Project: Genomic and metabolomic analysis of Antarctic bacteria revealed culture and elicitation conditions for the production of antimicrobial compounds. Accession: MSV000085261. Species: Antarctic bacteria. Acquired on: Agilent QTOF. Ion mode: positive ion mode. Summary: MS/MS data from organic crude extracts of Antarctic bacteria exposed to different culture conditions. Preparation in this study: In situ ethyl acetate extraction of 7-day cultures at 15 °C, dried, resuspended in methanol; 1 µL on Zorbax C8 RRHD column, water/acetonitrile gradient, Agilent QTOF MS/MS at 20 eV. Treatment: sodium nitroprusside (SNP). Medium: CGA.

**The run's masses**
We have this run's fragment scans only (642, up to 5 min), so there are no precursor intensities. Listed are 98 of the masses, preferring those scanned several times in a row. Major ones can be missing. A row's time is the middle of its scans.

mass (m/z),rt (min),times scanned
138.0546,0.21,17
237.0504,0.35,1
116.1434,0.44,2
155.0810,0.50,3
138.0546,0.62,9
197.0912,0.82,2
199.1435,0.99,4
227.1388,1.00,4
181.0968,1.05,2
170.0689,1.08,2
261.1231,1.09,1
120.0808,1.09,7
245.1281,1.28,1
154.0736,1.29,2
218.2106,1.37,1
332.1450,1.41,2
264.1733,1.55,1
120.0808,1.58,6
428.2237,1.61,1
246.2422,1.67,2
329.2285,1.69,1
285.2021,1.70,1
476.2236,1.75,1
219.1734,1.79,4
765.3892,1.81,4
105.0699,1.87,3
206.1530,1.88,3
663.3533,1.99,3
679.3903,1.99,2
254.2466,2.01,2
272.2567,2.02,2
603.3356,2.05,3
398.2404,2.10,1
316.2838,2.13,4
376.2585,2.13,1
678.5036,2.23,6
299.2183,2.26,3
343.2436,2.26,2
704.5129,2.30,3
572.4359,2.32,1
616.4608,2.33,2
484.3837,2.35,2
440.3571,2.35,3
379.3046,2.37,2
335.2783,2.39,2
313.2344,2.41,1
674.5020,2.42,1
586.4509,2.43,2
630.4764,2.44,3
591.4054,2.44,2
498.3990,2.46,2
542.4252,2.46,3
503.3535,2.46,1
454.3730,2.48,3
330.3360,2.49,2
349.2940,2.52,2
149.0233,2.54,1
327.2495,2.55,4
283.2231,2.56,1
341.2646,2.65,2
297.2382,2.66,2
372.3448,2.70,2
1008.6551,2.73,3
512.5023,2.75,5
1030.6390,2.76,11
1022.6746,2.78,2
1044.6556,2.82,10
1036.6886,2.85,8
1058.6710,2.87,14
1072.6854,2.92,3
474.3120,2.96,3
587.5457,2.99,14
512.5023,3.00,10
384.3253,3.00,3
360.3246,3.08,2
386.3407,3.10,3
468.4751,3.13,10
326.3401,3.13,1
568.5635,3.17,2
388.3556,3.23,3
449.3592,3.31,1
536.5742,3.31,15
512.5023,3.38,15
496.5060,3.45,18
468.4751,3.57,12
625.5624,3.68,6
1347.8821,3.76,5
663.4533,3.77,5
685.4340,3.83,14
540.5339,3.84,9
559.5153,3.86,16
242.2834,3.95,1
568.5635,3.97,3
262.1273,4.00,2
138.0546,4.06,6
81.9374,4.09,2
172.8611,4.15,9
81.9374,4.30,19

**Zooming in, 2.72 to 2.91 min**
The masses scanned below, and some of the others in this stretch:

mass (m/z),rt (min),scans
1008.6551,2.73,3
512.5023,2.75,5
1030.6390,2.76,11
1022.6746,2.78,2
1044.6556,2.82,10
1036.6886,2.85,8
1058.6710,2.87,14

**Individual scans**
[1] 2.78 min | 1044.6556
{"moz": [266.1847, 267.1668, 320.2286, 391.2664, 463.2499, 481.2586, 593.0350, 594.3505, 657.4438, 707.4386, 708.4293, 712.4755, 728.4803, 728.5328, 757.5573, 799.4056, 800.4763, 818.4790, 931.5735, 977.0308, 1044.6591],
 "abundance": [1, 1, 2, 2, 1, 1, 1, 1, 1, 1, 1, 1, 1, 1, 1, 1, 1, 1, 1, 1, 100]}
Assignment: Likely Surfactin B, CC(C)CCCCCCCCC1CC(=O)NC(CCC(=O)O)C(=O)NC(CC(C)C)C(=O)NC(CC(C)C)C(=O)NC(C(C)C)C(=O)NC(CC(=O)O)C(=O)NC(CC(C)C)C(=O)NC(CC(C)C)C(=O)O1 or a close isomer (C52H91N7O13, [M+Na]+). Confidence 0.90. Likely class: Peptidomimetics.
Annotated peaks: 1044.6591: C52H91N7NaO13+ precursor | 799.4056: C39H60N4NaO12+
Chance of each structure for C52H91N7O13 [M+Na]+: Surfactin B, CC(C)CCCCCCCCC1CC(=O)NC(CCC(=O)O)C(=O)NC(CC(C)C)C(=O)NC(CC(C)C)C(=O)NC(C(C)C)C(=O)NC(CC(=O)O)C(=O)NC(CC(C)C)C(=O)NC(CC(C)C)C(=O)O1 26% | CCC(C)C1NC(=O)C(CC(C)C)NC(=O)C(CC(=O)O)NC(=O)C(C(C)C)NC(=O)C(CC(C)C)NC(=O)C(CC(C)C)NC(=O)C(CCC(=O)O)NC(=O)CC(CCCCCCCCC(C)C)OC1=O 17% | CCC(C)CCCCCCCC1CC(=O)NC(CCC(=O)O)C(=O)NC(CC(C)C)C(=O)NC(CC(C)C)C(=O)NC(C(C)C)C(=O)NC(CC(=O)O)C(=O)NC(CC(C)C)C(=O)NC(CC(C)C)C(=O)O1 11% | Surfactin, CCCCCCCCCCCC1CC(=O)NC(CCC(=O)O)C(=O)NC(CC(C)C)C(=O)NC(CC(C)C)C(=O)NC(C(C)C)C(=O)NC(CC(=O)O)C(=O)NC(CC(C)C)C(=O)NC(CC(C)C)C(=O)O1 9% | CCCCCCCCCCCCCC1OC(=O)C(CC(C)C)NC(=O)C(CC(C)C)NC(=O)C(CC(=O)O)NC(=O)C(C(C)C)NC(=O)C(CC(C)C)NC(=O)C(C(C)C)NC(=O)C(CCC(=O)O)NC1=O 3% | other 34%

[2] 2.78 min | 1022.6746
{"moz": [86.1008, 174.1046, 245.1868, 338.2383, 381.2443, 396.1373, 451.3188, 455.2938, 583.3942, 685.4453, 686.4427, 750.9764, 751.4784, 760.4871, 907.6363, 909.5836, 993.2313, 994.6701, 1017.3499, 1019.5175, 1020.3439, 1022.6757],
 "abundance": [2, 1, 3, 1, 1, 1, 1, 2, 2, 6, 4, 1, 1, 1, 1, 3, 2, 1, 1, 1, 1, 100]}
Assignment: Appears at about the same time as scan 1, and the two masses fit one molecule, C52H91N7O13, as [M+Na]+ there and [M+H]+ here. Tentatively Surfactin B, CC(C)CCCCCCCCC1CC(=O)NC(CCC(=O)O)C(=O)NC(CC(C)C)C(=O)NC(CC(C)C)C(=O)NC(C(C)C)C(=O)NC(CC(=O)O)C(=O)NC(CC(C)C)C(=O)NC(CC(C)C)C(=O)O1 or a related isomer (C52H91N7O13, [M+H]+). Confidence 0.51.
Annotated peaks: 1022.6757: C52H92N7O13+ precursor | 338.2383: C13H32N5O5+
Chance of each structure for C52H91N7O13 [M+H]+: Surfactin B, CC(C)CCCCCCCCC1CC(=O)NC(CCC(=O)O)C(=O)NC(CC(C)C)C(=O)NC(CC(C)C)C(=O)NC(C(C)C)C(=O)NC(CC(=O)O)C(=O)NC(CC(C)C)C(=O)NC(CC(C)C)C(=O)O1 13% | other 87%

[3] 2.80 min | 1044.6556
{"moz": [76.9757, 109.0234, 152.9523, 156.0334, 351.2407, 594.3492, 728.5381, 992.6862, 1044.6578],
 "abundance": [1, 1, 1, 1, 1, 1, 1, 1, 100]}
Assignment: C52H91N7NaO13+; most likely C52H91N7O13 as [M+Na]+. No structure assigned. Confidence 0.74.
Chance of each structure for C52H91N7O13 [M+Na]+: Surfactin, CCCCCCCCCCCC1CC(=O)NC(CCC(=O)O)C(=O)NC(CC(C)C)C(=O)NC(CC(C)C)C(=O)NC(C(C)C)C(=O)NC(CC(=O)O)C(=O)NC(CC(C)C)C(=O)NC(CC(C)C)C(=O)O1 16% | Surfactin B, CC(C)CCCCCCCCC1CC(=O)NC(CCC(=O)O)C(=O)NC(CC(C)C)C(=O)NC(CC(C)C)C(=O)NC(C(C)C)C(=O)NC(CC(=O)O)C(=O)NC(CC(C)C)C(=O)NC(CC(C)C)C(=O)O1 7% | CCCCCCCCCCCCC1CC(=O)NC(CCC(=O)O)C(=O)NC(C(C)C)C(=O)NC(CC(C)C)C(=O)NC(C(C)C)C(=O)NC(CC(=O)O)C(=O)NC(CC(C)C)C(=O)NC(CC(C)C)C(=O)O1 4% | Gageopeptin B, CCC(C)CCCCCCCCCCC1CC(=O)NC(CCC(=O)O)C(=O)NC(C(C)C)C(=O)NC(CC(C)C)C(=O)NC(C)C(=O)NC(CC(=O)O)C(=O)NC(CC(C)C)C(=O)NC(CC(C)C)C(=O)O1 4% | other 69%

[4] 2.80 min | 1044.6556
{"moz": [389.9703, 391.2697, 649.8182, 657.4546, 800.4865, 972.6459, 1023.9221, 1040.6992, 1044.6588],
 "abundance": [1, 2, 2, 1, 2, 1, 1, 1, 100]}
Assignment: Tentatively Surfactin B, CC(C)CCCCCCCCC1CC(=O)NC(CCC(=O)O)C(=O)NC(CC(C)C)C(=O)NC(CC(C)C)C(=O)NC(C(C)C)C(=O)NC(CC(=O)O)C(=O)NC(CC(C)C)C(=O)NC(CC(C)C)C(=O)O1 or a related isomer (C52H91N7O13, [M+Na]+). Confidence 0.63.
Chance of each structure for C52H91N7O13 [M+Na]+: Surfactin B, CC(C)CCCCCCCCC1CC(=O)NC(CCC(=O)O)C(=O)NC(CC(C)C)C(=O)NC(CC(C)C)C(=O)NC(C(C)C)C(=O)NC(CC(=O)O)C(=O)NC(CC(C)C)C(=O)NC(CC(C)C)C(=O)O1 20% | Surfactin, CCCCCCCCCCCC1CC(=O)NC(CCC(=O)O)C(=O)NC(CC(C)C)C(=O)NC(CC(C)C)C(=O)NC(C(C)C)C(=O)NC(CC(=O)O)C(=O)NC(CC(C)C)C(=O)NC(CC(C)C)C(=O)O1 4% | other 76%

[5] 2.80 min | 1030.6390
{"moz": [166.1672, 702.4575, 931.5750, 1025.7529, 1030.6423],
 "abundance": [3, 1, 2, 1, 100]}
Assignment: Best ion formula, uncertain: C51H89N7NaO13+. This scan alone may not settle the call.

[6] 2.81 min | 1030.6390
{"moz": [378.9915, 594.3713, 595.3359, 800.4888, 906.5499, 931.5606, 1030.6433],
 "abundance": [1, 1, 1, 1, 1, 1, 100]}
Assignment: C51H89N7NaO13+; most likely C51H89N7O13 as [M+Na]+. No structure assigned. Confidence 0.74. Likely class: Peptidomimetics. This scan alone may not settle the call.

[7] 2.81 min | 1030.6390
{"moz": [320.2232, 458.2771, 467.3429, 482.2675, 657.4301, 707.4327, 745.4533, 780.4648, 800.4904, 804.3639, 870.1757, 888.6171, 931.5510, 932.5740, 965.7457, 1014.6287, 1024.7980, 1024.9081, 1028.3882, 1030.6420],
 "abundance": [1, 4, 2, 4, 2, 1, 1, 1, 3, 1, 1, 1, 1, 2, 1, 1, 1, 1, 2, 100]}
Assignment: Best ion formula, uncertain: C51H89N7NaO13+. This scan alone may not settle the call. Confidence 0.72.
Chance of each structure for C51H89N7O13 [M+Na]+: Surfactin A, CC(C)CCCCCCCC1CC(=O)NC(CCC(=O)O)C(=O)NC(CC(C)C)C(=O)NC(CC(C)C)C(=O)NC(C(C)C)C(=O)NC(CC(=O)O)C(=O)NC(CC(C)C)C(=O)NC(CC(C)C)C(=O)O1 24% | CCC(C)CCCCCCC1CC(=O)NC(CCC(=O)O)C(=O)NC(CC(C)C)C(=O)NC(CC(C)C)C(=O)NC(C(C)C)C(=O)NC(CC(=O)O)C(=O)NC(CC(C)C)C(=O)NC(CC(C)C)C(=O)O1 6% | other 70%

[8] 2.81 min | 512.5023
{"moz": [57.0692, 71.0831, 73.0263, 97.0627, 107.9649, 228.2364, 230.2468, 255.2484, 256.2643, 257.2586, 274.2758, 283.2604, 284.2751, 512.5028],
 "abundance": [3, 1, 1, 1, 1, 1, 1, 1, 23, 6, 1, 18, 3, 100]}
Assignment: Best ion formula, uncertain: C32H66NO3+. This scan alone may not settle the call. Confidence 0.77.
Annotated peaks: 512.5028: C32H66NO3+ precursor | 283.2604: C18H35O2+ | 274.2758: C16H36NO2+ | 256.2643: C16H34NO+ | 57.0692: C4H9+

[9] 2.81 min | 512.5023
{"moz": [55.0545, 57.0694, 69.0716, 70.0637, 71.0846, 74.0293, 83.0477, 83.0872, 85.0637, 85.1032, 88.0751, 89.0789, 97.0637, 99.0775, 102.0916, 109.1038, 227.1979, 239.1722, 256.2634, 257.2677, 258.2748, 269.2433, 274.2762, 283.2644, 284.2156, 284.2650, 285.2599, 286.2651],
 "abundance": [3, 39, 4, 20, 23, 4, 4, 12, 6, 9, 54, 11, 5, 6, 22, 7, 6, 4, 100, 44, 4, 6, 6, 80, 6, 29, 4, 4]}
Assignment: Best ion formula, uncertain: C32H66NO3+. Confidence 0.83.
Annotated peaks: 283.2644: C18H35O2+ | 256.2634: C16H34NO+ | 227.1979: C14H27O2+ | 102.0916: C5H12NO+ | 97.0637: C6H9O+ | 88.0751: C4H10NO+ | 85.0637: C5H9O+ | 71.0846: C5H11+ | 70.0637: C4H8N+ | 57.0694: C4H9+

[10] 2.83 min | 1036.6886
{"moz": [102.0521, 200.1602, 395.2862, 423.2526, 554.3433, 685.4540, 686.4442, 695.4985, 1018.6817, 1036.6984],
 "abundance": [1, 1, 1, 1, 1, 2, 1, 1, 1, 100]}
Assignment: C53H94N7O13+; most likely C53H93N7O13 as [M+H]+. No structure assigned. Confidence 1.00. Likely class: Peptidomimetics.
Annotated peaks: 1036.6984: C53H94N7O13+ precursor | 1018.6817: C53H92N7O12+ | 200.1602: C7H18N7+
Chance of each structure for C53H93N7O13 [M+H]+: CC(C)CCCCCCCCCCC1OC(=O)C(CC(C)C)NC(=O)C(CC(C)C)NC(=O)C(CC(=O)O)NC(=O)C(C(C)C)NC(=O)C(CC(C)C)NC(=O)C(CC(C)C)NC(=O)C(CCC(=O)O)NC1=O 7% | CCC(C)CCCCCCCCC1CC(O)=NC(CCC(=O)O)C(O)=NC(CC(C)C)C(O)=NC(CC(C)C)C(O)=NC(C(C)C)C(O)=NC(CC(=O)O)C(O)=NC(CC(C)C)C(O)=NC(CC(C)C)C(=O)O1 5% | CCCCCCCCCCCCC1CC(=O)NC(CCC(=O)O)C(=O)NC(CC(C)C)C(=O)NC(CC(C)C)C(=O)NC(C(C)C)C(=O)NC(CC(=O)O)C(=O)NC(CC(C)C)C(=O)NC(CC(C)C)C(=O)O1 4% | other 84%

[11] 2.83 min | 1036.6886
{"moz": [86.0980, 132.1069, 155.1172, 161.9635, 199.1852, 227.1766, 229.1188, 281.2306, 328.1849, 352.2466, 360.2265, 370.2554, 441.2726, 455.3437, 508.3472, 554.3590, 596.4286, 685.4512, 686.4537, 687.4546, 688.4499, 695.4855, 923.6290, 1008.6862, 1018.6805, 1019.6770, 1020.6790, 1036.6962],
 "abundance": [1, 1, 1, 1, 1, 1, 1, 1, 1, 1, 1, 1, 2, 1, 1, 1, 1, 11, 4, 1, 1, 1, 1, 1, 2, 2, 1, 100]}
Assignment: C53H94N7O13+; most likely C53H93N7O13 as [M+H]+. No structure assigned. Confidence 1.00. Likely class: Peptidomimetics.
Annotated peaks: 1036.6962: C53H94N7O13+ precursor | 1018.6805: C53H92N7O12+ | 923.6290: C49H87N4O12+ | 155.1172: C8H15N2O+

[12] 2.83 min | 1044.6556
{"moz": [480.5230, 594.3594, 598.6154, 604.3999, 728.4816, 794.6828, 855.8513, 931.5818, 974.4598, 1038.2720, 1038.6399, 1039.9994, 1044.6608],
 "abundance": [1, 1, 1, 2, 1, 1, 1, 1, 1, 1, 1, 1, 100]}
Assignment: Likely Surfactin B, CC(C)CCCCCCCCC1CC(=O)NC(CCC(=O)O)C(=O)NC(CC(C)C)C(=O)NC(CC(C)C)C(=O)NC(C(C)C)C(=O)NC(CC(=O)O)C(=O)NC(CC(C)C)C(=O)NC(CC(C)C)C(=O)O1 or a close isomer (C52H91N7O13, [M+Na]+). Confidence 0.76. Likely class: Peptidomimetics. This scan alone may not settle the call.
Annotated peaks: 1044.6608: C52H91N7NaO13+ precursor | 598.6154: C38H80NO3+ | 480.5230: C31H66N3+

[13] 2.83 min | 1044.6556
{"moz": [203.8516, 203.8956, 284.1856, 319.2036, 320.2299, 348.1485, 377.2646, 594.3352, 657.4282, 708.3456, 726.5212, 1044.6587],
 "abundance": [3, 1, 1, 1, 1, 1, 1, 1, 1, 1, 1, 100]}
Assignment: Best ion formula, uncertain: C52H91N7NaO13+. This scan alone may not settle the call. Confidence 0.70.
Chance of each structure for C52H91N7O13 [M+Na]+: Surfactin, CCCCCCCCCCCC1CC(=O)NC(CCC(=O)O)C(=O)NC(CC(C)C)C(=O)NC(CC(C)C)C(=O)NC(C(C)C)C(=O)NC(CC(=O)O)C(=O)NC(CC(C)C)C(=O)NC(CC(C)C)C(=O)O1 9% | Surfactin B, CC(C)CCCCCCCCC1CC(=O)NC(CCC(=O)O)C(=O)NC(CC(C)C)C(=O)NC(CC(C)C)C(=O)NC(C(C)C)C(=O)NC(CC(=O)O)C(=O)NC(CC(C)C)C(=O)NC(CC(C)C)C(=O)O1 5% | other 86%

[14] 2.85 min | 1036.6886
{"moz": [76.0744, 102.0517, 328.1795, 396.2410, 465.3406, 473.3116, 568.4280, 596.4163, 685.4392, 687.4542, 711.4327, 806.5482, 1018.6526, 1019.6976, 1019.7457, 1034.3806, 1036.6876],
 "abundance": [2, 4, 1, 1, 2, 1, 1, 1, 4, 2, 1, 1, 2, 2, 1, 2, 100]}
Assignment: Best ion formula, uncertain: C53H94N7O13+. Confidence 0.60. Likely class: Peptidomimetics.
Annotated peaks: 1036.6876: C53H94N7O13+ precursor | 76.0744: C3H10NO+

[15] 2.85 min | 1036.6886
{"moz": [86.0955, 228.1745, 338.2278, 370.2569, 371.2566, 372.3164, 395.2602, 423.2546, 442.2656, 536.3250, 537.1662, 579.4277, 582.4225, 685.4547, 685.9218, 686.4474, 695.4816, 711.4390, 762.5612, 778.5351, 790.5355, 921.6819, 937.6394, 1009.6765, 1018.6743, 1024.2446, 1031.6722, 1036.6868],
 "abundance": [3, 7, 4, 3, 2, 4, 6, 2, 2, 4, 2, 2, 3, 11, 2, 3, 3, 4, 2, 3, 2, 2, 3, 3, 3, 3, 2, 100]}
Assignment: Best ion formula, uncertain: C53H94N7O13+. Confidence 0.86. Likely class: Peptidomimetics.
Annotated peaks: 1036.6868: C53H94N7O13+ precursor | 1018.6743: C53H92N7O12+ | 1009.6765: C52H93N6O13+ | 228.1745: C16H22N+ | 86.0955: C5H12N+

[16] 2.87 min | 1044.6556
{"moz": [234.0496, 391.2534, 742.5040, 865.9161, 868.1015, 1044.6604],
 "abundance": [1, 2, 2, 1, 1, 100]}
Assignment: Likely Surfactin B, CC(C)CCCCCCCCC1CC(=O)NC(CCC(=O)O)C(=O)NC(CC(C)C)C(=O)NC(CC(C)C)C(=O)NC(C(C)C)C(=O)NC(CC(=O)O)C(=O)NC(CC(C)C)C(=O)NC(CC(C)C)C(=O)O1 or a close isomer (C52H91N7O13, [M+Na]+). This scan alone may not settle the call. Confidence 0.75.
Chance of each structure for C52H91N7O13 [M+Na]+: Surfactin B, CC(C)CCCCCCCCC1CC(=O)NC(CCC(=O)O)C(=O)NC(CC(C)C)C(=O)NC(CC(C)C)C(=O)NC(C(C)C)C(=O)NC(CC(=O)O)C(=O)NC(CC(C)C)C(=O)NC(CC(C)C)C(=O)O1 27% | Surfactin, CCCCCCCCCCCC1CC(=O)NC(CCC(=O)O)C(=O)NC(CC(C)C)C(=O)NC(CC(C)C)C(=O)NC(C(C)C)C(=O)NC(CC(=O)O)C(=O)NC(CC(C)C)C(=O)NC(CC(C)C)C(=O)O1 4% | other 69%

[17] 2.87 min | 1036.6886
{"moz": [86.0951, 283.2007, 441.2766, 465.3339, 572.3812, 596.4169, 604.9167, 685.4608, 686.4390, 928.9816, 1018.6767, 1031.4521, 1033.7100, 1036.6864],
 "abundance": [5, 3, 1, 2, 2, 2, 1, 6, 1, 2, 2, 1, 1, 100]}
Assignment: Best ion formula, uncertain: C53H94N7O13+. Confidence 0.72. Likely class: Peptidomimetics.
Annotated peaks: 1036.6864: C53H94N7O13+ precursor | 1018.6767: C53H92N7O12+ | 283.2007: C15H27N2O3+ | 86.0951: C5H12N+

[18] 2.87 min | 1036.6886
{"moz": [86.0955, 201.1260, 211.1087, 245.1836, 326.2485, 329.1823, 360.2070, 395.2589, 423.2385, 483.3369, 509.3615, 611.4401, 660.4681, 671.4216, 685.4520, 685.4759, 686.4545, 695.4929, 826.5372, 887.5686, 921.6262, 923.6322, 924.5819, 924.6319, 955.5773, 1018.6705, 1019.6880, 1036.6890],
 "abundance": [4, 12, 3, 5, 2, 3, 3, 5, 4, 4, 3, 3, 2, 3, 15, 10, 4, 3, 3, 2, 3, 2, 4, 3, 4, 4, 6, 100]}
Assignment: Tentatively [Ile7]-surfactin, CCC(C)C1NC(=O)C(CC(C)C)NC(=O)C(CC(=O)O)NC(=O)C(C(C)C)NC(=O)C(CC(C)C)NC(=O)C(CC(C)C)NC(=O)C(CCC(=O)O)NC(=O)CC(CCCCCCCCCC(C)C)OC1=O or a related isomer (C53H93N7O13, [M+H]+). Confidence 0.51. Likely class: Peptidomimetics.
Annotated peaks: 1036.6890: C53H94N7O13+ precursor | 1018.6705: C53H92N7O12+ | 211.1087: C10H15N2O3+ | 201.1260: C14H17O+ | 86.0955: C5H12N+

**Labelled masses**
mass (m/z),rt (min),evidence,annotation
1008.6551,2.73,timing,probably [M+H]+ of the molecule that gives 1030.6390 (C51H89N7O13)
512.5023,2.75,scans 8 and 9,tentatively C32H66NO3+
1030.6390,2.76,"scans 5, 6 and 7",probably C51H89N7O13 [M+Na]+
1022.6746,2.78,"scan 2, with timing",probably [M+H]+ of the molecule that gives 1044.6556 (likely Surfactin B or an isomer)
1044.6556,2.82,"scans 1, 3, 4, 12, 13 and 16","likely Surfactin B or an isomer, C52H91N7O13 [M+Na]+"
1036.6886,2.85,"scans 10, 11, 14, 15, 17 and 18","tentatively [Ile7]-surfactin or an isomer, C53H93N7O13 [M+H]+"
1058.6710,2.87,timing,probably [M+Na]+ of the molecule that gives 1036.6886 (tentatively [Ile7]-surfactin or an isomer)

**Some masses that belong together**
- At 2.76 min, 2 masses probably come from one molecule, C51H89N7O13: 1030.6390 [M+Na]+ and 1008.6551 [M+H]+.
- At 2.82 min, 2 masses probably come from one molecule, likely Surfactin B or an isomer (C52H91N7O13): 1044.6556 [M+Na]+ and 1022.6746 [M+H]+.
- At 2.85 min, 2 masses probably come from one molecule, tentatively [Ile7]-surfactin or an isomer (C53H93N7O13): 1036.6886 [M+H]+ and 1058.6710 [M+Na]+.